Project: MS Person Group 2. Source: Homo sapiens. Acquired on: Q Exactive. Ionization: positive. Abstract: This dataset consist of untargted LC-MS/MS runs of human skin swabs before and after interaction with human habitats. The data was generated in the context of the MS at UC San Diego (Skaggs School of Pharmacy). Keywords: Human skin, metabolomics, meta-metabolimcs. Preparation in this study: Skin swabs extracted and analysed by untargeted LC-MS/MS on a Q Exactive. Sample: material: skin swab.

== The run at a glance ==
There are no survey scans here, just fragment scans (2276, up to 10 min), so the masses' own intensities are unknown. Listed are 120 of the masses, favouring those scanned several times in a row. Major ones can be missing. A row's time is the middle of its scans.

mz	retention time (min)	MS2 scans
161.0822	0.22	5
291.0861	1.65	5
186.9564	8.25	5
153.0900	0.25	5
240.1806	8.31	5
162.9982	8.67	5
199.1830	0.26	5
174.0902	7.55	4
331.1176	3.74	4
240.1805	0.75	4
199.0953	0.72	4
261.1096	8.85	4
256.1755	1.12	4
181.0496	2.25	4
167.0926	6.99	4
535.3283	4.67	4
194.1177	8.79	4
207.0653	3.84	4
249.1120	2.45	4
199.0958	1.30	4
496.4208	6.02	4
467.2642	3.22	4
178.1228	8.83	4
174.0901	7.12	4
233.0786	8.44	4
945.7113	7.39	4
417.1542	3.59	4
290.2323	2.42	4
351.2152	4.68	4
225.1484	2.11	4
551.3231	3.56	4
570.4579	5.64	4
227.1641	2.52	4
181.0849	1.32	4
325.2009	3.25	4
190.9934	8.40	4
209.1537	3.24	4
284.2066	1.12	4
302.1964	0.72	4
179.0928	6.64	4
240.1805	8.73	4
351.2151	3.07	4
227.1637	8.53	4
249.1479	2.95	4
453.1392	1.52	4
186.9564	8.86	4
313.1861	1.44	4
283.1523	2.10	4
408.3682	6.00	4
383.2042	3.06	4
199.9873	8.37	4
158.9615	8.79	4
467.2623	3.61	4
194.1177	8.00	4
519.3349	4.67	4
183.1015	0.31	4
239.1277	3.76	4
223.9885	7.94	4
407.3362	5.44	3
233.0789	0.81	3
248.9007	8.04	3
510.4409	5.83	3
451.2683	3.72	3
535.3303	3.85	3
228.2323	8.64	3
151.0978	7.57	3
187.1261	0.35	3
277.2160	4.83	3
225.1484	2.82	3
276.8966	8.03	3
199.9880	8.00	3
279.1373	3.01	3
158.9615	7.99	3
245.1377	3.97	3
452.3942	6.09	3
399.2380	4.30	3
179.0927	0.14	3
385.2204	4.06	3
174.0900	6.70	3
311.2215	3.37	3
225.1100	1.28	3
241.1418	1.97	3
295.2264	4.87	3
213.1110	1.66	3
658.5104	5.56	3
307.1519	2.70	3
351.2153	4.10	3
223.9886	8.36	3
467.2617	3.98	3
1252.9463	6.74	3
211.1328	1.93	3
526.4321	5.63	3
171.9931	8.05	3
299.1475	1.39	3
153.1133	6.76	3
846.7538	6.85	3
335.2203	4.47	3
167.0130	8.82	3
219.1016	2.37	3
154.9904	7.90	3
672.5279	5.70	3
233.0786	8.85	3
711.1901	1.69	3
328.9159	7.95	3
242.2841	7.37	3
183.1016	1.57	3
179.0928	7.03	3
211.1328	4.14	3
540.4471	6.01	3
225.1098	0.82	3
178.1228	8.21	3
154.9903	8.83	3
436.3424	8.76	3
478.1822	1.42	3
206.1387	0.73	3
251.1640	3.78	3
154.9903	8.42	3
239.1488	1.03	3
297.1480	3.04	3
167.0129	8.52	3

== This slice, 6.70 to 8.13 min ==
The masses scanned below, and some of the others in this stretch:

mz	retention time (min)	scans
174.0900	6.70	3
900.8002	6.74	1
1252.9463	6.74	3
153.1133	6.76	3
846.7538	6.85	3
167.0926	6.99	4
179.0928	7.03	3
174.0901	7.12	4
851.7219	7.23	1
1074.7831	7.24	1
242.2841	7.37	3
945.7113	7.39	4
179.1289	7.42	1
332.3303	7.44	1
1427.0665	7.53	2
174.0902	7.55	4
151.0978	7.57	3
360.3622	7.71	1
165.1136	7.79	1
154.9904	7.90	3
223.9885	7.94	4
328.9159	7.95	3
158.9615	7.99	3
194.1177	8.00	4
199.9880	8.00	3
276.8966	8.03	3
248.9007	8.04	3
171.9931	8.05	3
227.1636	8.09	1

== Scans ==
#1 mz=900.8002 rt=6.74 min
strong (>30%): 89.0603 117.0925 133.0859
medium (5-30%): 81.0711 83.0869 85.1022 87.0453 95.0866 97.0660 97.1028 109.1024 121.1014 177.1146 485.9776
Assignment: Tentative composition C57H106NO6+.
Annotated peaks:
- m/z 85.1022 C6H13+
- m/z 95.0866 C7H11+
- m/z 121.1014 C9H13+

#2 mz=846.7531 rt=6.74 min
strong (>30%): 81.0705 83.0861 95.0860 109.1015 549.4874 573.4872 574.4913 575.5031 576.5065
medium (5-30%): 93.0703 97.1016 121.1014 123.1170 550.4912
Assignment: triacylglycerol; TG 50:3; C53H96O6; [M+NH4]+.
Annotated peaks:
- m/z 81.0705 C6H9+
- m/z 83.0861 C6H11+
- m/z 93.0703 C7H9+
- m/z 95.0860 C7H11+
- m/z 97.1016 C7H13+
- m/z 109.1015 C8H13+
- m/z 121.1014 C9H13+
- m/z 123.1170 C9H15+
- m/z 549.4874 C35H65O4+
- m/z 573.4872 C37H65O4+
- m/z 575.5031 C37H67O4+

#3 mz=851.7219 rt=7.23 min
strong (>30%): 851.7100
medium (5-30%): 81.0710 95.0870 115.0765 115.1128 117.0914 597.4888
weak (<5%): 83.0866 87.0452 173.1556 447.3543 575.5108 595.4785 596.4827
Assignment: By mass alone: 117.0914 C6H13O2+. No confident formula. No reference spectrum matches.

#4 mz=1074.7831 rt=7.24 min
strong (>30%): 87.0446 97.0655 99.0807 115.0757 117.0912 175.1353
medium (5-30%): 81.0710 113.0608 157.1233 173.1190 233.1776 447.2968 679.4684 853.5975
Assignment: By mass alone: 117.0912 C6H13O2+, 115.0757 C6H11O2+, 99.0807 C6H11O+, 97.0655 C6H9O+, 87.0446 C4H7O2+. No confident formula. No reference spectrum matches.

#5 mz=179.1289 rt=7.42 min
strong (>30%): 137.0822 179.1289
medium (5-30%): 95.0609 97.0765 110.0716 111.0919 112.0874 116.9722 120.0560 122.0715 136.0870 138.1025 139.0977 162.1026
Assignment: Composition C9H15N4+; not identified further.
Annotated peaks:
- m/z 95.0609 C5H7N2+ (loss of C4H8N2)
- m/z 97.0765 C5H9N2+ (loss of C4H6N2)
- m/z 110.0716 C5H8N3+ (loss of C4H7N)
- m/z 111.0919 C6H11N2+ (loss of C3H4N2)
- m/z 112.0874 C5H10N3+ (loss of C4H5N)
- m/z 120.0560 C6H6N3+ (loss of C3H9N)
- m/z 122.0715 C6H8N3+ (loss of C3H7N)
- m/z 136.0870 C7H10N3+ (loss of C2H5N)
- m/z 137.0822 C6H9N4+ (loss of C3H6)
- m/z 138.1025 C7H12N3+ (loss of C2H3N)
- m/z 139.0977 C6H11N4+ (loss of C3H4)
- m/z 162.1026 C9H12N3+ (loss of NH3)
- m/z 179.1289 precursor

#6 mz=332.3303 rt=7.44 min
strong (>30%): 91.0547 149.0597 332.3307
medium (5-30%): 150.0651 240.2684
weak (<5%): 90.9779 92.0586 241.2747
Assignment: Composition C23H42N+; not identified further. Class: Benzene and substituted derivatives.
Annotated peaks:
- m/z 91.0547 C7H7+
- m/z 240.2684 C16H34N+ (loss of C7H8)
- m/z 332.3307 precursor

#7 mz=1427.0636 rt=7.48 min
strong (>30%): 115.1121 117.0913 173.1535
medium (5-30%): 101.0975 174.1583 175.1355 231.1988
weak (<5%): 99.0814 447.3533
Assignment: By mass alone: 117.0913 C6H13O2+, 115.1121 C7H15O+. No confident formula. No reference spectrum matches.

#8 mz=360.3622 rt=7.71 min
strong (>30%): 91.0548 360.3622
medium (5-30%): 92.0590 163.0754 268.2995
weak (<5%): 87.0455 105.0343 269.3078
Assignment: [M]+ of C25H46N: Cetalkonium, CCCCCCCCCCCCCCCC[N+](C)(C)Cc1ccccc1, or an isomer much like it. Class: Benzene and substituted derivatives. This scan alone may not settle the call.
Annotated peaks:
- m/z 91.0548 C7H7+
- m/z 268.2995 C18H38N+ (loss of C7H8)
- m/z 360.3622 precursor

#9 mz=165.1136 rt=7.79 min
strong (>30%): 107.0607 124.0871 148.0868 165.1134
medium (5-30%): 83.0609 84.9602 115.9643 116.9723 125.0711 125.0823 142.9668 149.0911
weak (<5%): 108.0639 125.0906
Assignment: Composition C8H13N4+; not identified further.
Annotated peaks:
- m/z 83.0609 C4H7N2+ (loss of C4H6N2)
- m/z 107.0607 C6H7N2+ (loss of C2H6N2)
- m/z 124.0871 C6H10N3+ (loss of C2H3N)
- m/z 125.0823 C5H9N4+ (loss of C3H4)
- m/z 148.0868 C8H10N3+ (loss of NH3)
- m/z 165.1134 precursor

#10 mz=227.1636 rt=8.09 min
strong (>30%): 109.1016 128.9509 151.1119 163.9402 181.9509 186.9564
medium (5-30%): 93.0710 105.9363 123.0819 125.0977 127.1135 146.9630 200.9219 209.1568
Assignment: Tentative composition C13H23O3+. Much of the strong signal is not assigned to this ion.

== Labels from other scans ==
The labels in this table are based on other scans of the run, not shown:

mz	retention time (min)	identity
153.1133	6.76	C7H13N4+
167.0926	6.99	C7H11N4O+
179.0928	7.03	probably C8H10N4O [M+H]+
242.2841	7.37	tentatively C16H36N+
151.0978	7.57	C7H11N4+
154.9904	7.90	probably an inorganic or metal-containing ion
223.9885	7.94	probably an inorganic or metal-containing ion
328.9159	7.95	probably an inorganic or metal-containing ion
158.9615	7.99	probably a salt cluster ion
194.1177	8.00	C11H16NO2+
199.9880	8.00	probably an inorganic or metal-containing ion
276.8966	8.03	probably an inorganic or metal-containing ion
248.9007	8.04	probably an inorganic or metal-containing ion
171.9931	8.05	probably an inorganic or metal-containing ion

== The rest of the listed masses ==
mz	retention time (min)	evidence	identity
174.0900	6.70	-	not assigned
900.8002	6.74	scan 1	tentatively C57H106NO6+
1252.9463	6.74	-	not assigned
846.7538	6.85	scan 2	TG 50:3, C53H96O6 [M+NH4]+
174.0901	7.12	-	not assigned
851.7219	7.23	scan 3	not assigned
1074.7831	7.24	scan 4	not assigned
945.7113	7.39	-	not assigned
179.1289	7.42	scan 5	C9H15N4+
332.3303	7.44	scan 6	C23H42N+
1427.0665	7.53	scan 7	not assigned
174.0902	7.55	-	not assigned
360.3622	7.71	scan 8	likely Cetalkonium or an isomer, C25H46N [M]+, usually a lab contaminant
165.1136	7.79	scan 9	C8H13N4+
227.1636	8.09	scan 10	tentatively C13H23O3+ (the spectrum may be mixed)